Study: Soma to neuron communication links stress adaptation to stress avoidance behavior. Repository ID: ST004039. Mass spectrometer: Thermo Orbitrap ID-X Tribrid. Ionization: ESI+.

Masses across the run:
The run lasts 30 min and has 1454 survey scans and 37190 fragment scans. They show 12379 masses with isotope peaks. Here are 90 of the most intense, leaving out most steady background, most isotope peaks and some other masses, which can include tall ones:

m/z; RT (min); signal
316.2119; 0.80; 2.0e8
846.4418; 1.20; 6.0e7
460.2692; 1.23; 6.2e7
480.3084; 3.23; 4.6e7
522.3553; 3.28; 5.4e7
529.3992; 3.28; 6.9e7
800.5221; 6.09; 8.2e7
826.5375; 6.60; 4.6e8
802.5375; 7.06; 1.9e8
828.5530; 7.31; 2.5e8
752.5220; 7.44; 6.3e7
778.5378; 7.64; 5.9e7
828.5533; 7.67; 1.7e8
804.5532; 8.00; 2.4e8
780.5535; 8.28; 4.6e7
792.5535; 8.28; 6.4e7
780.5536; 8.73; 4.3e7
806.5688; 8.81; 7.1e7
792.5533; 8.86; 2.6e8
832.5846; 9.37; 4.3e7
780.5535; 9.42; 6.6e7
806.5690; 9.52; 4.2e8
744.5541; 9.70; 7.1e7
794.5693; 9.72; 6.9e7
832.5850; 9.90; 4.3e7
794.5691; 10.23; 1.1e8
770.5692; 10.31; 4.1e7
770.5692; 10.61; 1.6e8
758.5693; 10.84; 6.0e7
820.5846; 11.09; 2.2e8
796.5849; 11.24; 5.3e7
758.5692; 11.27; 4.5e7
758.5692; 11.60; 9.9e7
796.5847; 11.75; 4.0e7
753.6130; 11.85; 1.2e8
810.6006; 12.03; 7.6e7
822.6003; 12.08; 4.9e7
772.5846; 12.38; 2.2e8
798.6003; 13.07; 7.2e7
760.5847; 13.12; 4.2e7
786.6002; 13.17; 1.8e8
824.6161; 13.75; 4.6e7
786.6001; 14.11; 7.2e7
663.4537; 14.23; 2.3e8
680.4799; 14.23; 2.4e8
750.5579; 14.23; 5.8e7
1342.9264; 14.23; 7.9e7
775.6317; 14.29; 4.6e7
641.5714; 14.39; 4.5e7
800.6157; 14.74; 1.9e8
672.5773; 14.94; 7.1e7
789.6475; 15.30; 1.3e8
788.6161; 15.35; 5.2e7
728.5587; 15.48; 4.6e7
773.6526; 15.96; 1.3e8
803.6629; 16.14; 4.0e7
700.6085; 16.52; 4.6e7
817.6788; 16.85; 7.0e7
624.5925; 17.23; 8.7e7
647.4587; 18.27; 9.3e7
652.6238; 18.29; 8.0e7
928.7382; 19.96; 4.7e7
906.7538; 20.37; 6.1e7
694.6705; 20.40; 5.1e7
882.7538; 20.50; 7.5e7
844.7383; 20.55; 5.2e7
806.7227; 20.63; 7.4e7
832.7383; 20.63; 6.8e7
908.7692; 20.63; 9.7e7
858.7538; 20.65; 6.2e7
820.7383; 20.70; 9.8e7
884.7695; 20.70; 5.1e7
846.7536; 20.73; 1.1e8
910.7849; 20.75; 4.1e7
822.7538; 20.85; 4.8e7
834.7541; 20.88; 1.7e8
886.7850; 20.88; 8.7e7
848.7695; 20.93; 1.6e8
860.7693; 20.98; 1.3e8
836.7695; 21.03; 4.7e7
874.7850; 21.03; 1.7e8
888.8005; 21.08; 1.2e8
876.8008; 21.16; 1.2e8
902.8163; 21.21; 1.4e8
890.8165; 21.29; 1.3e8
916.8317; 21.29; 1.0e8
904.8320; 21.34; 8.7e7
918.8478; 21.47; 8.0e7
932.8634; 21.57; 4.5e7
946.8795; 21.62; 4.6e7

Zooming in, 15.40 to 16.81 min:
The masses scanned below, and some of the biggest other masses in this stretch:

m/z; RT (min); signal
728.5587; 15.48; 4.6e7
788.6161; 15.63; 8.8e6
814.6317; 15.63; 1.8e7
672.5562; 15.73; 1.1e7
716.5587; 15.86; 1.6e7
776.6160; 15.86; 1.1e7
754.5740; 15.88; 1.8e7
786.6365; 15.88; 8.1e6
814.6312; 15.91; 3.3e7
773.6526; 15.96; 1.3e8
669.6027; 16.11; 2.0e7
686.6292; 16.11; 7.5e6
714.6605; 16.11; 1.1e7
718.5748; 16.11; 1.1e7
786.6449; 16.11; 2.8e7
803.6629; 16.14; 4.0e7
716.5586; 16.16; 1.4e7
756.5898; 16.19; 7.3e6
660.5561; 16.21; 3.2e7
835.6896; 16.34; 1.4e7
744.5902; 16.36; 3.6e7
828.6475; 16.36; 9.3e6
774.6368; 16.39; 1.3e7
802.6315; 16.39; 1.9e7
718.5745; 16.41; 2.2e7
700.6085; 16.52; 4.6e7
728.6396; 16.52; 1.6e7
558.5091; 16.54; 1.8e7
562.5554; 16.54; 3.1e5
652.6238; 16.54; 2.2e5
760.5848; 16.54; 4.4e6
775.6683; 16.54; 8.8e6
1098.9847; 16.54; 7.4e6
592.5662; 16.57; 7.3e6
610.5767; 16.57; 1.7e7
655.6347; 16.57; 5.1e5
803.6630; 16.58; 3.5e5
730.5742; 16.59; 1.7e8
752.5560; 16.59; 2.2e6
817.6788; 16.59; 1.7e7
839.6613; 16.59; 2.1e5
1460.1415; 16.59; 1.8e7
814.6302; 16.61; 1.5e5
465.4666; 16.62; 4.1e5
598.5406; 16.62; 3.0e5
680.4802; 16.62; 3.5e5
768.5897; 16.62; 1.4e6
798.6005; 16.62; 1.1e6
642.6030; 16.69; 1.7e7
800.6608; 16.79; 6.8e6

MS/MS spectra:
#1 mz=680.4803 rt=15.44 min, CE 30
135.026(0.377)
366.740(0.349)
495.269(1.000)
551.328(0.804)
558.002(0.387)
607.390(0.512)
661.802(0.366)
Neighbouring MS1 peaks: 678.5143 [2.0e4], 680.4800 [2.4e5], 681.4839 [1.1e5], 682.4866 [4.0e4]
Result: Ion formula probably C42H67NO4P+. A better scan would help confirm this.

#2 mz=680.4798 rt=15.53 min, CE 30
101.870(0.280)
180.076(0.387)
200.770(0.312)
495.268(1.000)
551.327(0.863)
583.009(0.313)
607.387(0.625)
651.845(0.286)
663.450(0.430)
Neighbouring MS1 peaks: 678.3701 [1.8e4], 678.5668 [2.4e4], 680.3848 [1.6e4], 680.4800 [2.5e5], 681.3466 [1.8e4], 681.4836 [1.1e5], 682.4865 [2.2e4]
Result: Ion formula probably C42H67NO4P+. A better scan would help confirm this.

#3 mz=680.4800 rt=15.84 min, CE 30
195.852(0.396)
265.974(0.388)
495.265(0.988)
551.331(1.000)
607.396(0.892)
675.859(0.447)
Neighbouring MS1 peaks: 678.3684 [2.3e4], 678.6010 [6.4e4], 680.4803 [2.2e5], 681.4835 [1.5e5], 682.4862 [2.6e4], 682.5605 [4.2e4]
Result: Ion formula probably C42H67NO4P+. A better scan would help confirm this.

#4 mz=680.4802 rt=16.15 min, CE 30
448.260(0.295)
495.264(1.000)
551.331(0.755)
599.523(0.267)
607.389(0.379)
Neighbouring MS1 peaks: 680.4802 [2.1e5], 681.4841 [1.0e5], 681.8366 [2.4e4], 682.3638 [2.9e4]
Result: Ion formula probably C42H67NO4P+. A better scan would help confirm this. Estimated probability 0.70.
Peak assignments: 448.260 = C25H39NO4P+; 495.264 = C30H40O4P+; 607.389 = C38H56O4P+ loss of C4H11N

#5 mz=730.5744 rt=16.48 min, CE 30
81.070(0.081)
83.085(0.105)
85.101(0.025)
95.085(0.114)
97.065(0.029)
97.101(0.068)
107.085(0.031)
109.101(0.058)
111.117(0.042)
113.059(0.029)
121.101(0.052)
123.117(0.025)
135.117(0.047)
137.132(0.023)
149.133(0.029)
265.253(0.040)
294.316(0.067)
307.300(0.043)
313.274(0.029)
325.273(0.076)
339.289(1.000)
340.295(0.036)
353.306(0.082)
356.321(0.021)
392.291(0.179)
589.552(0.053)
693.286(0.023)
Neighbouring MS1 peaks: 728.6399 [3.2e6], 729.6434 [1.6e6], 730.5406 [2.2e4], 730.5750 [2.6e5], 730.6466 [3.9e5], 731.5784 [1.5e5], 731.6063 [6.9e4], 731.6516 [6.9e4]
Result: Likely formula C41H80NO7P ([M+H]+, ion C41H81NO7P+). Estimated probability 0.97. Class: Glycerophospholipids.
Peak assignments: 81.070 = C6H9+; 83.085 = C6H11+; 95.085 = C7H11+; 97.101 = C7H13+; 109.101 = C8H13+; 111.117 = C8H15+; 121.101 = C9H13+; 135.117 = C10H15+; 294.316 = C20H40N+; 325.273 = C20H37O3+; 339.289 = C21H39O3+; 392.291 = C20H43NO4P+

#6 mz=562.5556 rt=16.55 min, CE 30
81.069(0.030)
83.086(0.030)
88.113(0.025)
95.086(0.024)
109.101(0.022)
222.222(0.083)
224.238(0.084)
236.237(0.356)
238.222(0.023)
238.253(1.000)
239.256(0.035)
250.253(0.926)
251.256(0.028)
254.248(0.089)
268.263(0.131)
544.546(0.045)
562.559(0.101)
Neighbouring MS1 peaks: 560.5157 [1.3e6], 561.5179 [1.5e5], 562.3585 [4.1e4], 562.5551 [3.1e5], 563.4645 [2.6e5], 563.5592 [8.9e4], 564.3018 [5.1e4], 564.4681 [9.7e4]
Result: Ion formula C37H72NO2+; adduct and structure open. Estimated probability 0.99.
Peak assignments: 222.222 = C15H28N+; 236.237 = C16H30N+; 238.253 = C16H32N+; 250.253 = C17H32N+; 268.263 = C17H34NO+; 562.559 = C37H72NO2+ (precursor)

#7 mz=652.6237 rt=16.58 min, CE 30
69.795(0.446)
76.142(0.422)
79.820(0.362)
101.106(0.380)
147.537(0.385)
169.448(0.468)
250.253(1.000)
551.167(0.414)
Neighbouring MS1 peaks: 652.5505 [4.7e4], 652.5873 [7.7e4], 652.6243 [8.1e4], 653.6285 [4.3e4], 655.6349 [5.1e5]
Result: Likely the lipid Cer 41:1;O3 (C41H81NO4, [M+H]+). Some main peaks are unassigned, so the spectrum may be mixed. The spectrum may be mixed.

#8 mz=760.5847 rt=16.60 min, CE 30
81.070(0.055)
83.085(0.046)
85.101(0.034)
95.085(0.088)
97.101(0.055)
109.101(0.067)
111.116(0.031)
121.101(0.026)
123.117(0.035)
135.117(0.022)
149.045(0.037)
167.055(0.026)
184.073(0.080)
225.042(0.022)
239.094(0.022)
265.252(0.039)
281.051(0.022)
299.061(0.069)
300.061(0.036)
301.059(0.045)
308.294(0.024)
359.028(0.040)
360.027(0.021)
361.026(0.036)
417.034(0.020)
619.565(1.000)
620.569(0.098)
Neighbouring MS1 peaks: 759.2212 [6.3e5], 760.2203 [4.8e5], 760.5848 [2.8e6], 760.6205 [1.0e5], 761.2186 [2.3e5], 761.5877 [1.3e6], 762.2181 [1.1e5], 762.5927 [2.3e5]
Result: Ion formula C42H83NO8P+; adduct and structure open. Estimated probability 0.99.
Peak assignments: 81.070 = C6H9+; 83.085 = C6H11+; 95.085 = C7H11+; 97.101 = C7H13+; 109.101 = C8H13+; 184.073 = C5H15NO4P+; 619.565 = C40H75O4+

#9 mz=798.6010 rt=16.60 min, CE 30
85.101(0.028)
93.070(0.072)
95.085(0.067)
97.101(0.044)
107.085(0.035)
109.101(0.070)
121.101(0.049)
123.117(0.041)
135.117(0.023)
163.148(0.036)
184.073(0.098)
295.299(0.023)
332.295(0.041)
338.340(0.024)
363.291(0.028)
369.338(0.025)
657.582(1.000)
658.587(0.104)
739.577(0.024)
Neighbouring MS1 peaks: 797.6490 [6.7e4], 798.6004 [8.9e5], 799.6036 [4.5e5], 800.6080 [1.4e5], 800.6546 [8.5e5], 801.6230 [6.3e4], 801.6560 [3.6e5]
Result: Ion formula C45H85NO8P+; adduct and structure open. Estimated probability 1.00.
Peak assignments: 93.070 = C7H9+; 95.085 = C7H11+; 97.101 = C7H13+; 109.101 = C8H13+; 121.101 = C9H13+; 123.117 = C9H15+; 184.073 = C5H15NO4P+; 332.295 = C22H38NO+; 657.582 = C43H77O4+

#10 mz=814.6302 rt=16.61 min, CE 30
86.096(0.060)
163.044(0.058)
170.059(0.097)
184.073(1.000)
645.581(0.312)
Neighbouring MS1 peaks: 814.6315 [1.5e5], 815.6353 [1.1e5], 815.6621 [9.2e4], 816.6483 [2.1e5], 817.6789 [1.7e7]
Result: Lipid: PC 38:2 (C46H88NO8P, [M+H]+).
Peak assignments: 86.096 = C5H12N+; 184.073 = C5H15NO4P+; 645.581 = C42H77O4+

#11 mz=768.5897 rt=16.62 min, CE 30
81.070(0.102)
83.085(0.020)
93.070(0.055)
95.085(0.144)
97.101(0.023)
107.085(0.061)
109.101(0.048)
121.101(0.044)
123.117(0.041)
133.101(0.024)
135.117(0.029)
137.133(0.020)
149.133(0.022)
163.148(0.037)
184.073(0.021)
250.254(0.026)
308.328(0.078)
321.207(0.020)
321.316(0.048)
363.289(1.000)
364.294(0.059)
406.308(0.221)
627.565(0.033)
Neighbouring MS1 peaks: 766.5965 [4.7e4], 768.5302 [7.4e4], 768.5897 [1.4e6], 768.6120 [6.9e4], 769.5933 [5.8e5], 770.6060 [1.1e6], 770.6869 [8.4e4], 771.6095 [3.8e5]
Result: Likely formula C44H82NO7P ([M+H]+, ion C44H83NO7P+). Estimated probability 0.97.
Peak assignments: 81.070 = C6H9+; 93.070 = C7H9+; 95.085 = C7H11+; 107.085 = C8H11+; 109.101 = C8H13+; 121.101 = C9H13+; 123.117 = C9H15+; 363.289 = C23H39O3+; 406.308 = C21H45NO4P+

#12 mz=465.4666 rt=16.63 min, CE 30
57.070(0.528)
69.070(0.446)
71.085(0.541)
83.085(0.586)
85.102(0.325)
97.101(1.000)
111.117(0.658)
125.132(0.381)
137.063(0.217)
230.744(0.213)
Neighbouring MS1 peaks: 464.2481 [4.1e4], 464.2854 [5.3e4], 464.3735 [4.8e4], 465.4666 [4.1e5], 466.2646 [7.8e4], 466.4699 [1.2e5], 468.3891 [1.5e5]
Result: Ion formula probably C31H61O2+. Estimated probability 0.62.
Peak assignments: 57.070 = C4H9+; 69.070 = C5H9+; 71.085 = C5H11+; 83.085 = C6H11+; 85.102 = C6H13+; 97.101 = C7H13+; 111.117 = C8H15+; 125.132 = C9H17+

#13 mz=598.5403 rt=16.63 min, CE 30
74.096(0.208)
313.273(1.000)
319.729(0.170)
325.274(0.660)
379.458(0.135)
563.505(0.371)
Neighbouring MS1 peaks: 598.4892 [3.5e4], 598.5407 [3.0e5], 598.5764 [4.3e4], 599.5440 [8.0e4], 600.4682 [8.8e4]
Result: Ion formula C36H72NO5+; adduct and structure open. Estimated probability 1.00.
Peak assignments: 313.273 = C19H37O3+; 325.274 = C20H37O3+

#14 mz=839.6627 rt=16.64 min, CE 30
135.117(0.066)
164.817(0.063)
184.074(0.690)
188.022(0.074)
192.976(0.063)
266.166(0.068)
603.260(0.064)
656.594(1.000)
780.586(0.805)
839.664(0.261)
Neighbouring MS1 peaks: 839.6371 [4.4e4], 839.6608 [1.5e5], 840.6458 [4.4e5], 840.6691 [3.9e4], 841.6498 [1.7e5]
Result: Likely the lipid SM 41:1;O3 (C46H93N2O7P, [M+Na]+). A better scan would help confirm this. Estimated probability 0.73.
Peak assignments: 135.117 = C10H15+; 656.594 = C41H79NNaO3+; 780.586 = C43H84NNaO7P+ loss of C3H9N; 839.664 = C46H93N2NaO7P+ (precursor)

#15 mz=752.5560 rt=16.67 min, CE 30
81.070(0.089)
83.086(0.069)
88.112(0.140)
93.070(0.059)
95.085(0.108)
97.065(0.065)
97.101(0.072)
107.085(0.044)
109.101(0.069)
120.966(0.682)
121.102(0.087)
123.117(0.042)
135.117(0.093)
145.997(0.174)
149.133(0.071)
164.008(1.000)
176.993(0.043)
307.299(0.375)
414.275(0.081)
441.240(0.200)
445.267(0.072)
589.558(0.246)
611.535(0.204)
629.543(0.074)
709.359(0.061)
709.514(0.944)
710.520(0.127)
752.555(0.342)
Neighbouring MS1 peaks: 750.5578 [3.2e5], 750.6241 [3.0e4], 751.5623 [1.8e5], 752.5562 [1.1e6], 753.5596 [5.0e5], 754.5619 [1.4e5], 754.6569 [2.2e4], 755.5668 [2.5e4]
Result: Likely the lipid PE O-36:2 (C41H80NO7P, [M+Na]+). This ion alone may not settle the call. Estimated probability 0.86.
Peak assignments: 81.070 = C6H9+; 83.086 = C6H11+; 88.112 = C5H14N+; 93.070 = C7H9+; 95.085 = C7H11+; 97.065 = C6H9O+; 97.101 = C7H13+; 107.085 = C8H11+; 109.101 = C8H13+; 121.102 = C9H13+; 123.117 = C9H15+; 135.117 = C10H15+; 145.997 = C2H6NNaO3P+; 149.133 = C11H17+; 164.008 = C2H8NNaO4P+; 176.993 = C3H7NaO5P+; 307.299 = C21H39O+; 414.275 = C22H41NO4P+; 611.535 = C39H72NaO3+; 709.514 = C39H75NaO7P+ loss of C2H5N; 752.555 = C41H80NNaO7P+ (precursor)

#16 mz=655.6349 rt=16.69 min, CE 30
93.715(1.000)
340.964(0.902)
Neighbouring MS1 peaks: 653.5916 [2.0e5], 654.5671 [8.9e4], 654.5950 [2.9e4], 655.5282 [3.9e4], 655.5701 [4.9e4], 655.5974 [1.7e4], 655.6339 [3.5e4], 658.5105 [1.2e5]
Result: Ion formula probably C40H83N2O4+. A better scan would help confirm this. The spectrum may be mixed.

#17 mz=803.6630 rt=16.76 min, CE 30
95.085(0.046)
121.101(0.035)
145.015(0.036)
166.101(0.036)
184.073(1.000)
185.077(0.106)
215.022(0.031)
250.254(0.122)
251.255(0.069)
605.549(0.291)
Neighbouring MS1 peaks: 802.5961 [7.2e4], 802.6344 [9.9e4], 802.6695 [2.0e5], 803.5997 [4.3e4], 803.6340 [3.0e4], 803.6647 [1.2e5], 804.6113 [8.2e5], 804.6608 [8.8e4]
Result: Ion formula probably C45H92N2O7P+. A better scan would help confirm this. Estimated probability 0.70.
Peak assignments: 95.085 = C7H11+; 184.073 = C5H15NO4P+; 605.549 = C39H73O4+

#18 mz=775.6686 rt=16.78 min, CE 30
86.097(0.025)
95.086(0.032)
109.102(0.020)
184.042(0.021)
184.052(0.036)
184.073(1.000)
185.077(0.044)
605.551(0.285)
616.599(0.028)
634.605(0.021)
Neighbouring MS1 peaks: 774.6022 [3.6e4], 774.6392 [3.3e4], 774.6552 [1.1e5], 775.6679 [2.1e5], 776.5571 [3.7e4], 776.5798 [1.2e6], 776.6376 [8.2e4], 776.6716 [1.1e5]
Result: Fragments are those of a sphingomyelin. Mass fits SM 39:0;O2, C44H91N2O6P, as [M+H]+.
Peak assignments: 184.073 = C5H15NO4P+

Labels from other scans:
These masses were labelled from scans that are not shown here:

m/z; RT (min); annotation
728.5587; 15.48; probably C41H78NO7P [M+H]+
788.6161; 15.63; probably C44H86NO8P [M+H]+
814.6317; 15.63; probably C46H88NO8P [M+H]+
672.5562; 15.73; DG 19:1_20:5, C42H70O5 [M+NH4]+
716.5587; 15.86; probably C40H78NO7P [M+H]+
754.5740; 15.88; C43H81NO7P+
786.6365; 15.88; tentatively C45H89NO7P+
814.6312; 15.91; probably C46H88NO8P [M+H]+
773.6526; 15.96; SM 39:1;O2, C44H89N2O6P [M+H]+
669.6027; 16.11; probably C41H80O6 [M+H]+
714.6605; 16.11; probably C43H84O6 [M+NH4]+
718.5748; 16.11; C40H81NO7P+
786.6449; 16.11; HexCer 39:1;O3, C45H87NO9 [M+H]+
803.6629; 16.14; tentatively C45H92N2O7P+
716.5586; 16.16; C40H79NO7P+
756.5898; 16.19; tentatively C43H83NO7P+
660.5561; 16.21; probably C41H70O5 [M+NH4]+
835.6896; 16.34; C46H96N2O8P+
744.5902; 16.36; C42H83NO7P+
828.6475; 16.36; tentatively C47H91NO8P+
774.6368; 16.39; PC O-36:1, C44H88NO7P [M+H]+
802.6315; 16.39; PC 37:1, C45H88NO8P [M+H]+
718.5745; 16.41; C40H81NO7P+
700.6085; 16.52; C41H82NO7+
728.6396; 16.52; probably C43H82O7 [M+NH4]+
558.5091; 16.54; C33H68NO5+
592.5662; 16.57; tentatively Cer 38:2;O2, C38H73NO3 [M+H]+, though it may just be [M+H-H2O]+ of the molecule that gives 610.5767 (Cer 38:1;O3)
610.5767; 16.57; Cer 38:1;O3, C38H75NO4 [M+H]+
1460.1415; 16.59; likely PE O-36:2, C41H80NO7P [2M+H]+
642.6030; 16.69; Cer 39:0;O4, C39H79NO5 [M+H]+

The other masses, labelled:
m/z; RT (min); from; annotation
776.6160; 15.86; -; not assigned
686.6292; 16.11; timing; probably [M+NH4]+ of the molecule that gives 669.6027 (C41H80O6)
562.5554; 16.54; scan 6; C37H72NO2+
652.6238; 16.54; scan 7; likely Cer 41:1;O3, C41H81NO4 [M+H]+ (the spectrum may be mixed)
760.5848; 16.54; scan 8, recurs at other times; C42H83NO8P+ (perhaps background, or a peak's tail)
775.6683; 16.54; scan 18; SM 39:0;O2, C44H91N2O6P [M+H]+
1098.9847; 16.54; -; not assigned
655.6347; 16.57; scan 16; tentatively C40H83N2O4+ (the spectrum may be mixed)
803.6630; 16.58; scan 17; tentatively C45H92N2O7P+
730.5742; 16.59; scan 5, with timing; probably [M+H]+ of the molecule that gives 1460.1415 (likely PE O-36:2)
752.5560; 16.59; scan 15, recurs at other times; likely PE O-36:2, C41H80NO7P [M+Na]+ (perhaps background, or a peak's tail)
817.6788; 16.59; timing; probably [M+H]+ of the molecule that gives 839.6613 (likely SM 41:1;O3)
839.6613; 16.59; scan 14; likely SM 41:1;O3, C46H93N2O7P [M+Na]+
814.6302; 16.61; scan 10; PC 38:2, C46H88NO8P [M+H]+
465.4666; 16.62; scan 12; tentatively C31H61O2+
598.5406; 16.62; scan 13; C36H72NO5+
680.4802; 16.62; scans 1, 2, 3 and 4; tentatively C42H67NO4P+
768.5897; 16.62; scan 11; probably C44H82NO7P [M+H]+
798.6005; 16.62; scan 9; C45H85NO8P+
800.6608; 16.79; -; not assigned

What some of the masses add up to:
- At 16.11 min, 2 masses probably come from one molecule, C41H80O6: 669.6027 [M+H]+ and 686.6292 [M+NH4]+.
- At 16.59 min, 2 masses probably come from one molecule, likely SM 41:1;O3 (C46H93N2O7P): 839.6613 [M+Na]+ and 817.6788 [M+H]+.
- At 16.59 min, 2 masses probably come from one molecule, likely PE O-36:2 (C41H80NO7P): 1460.1415 [2M+H]+ and 730.5742 [M+H]+.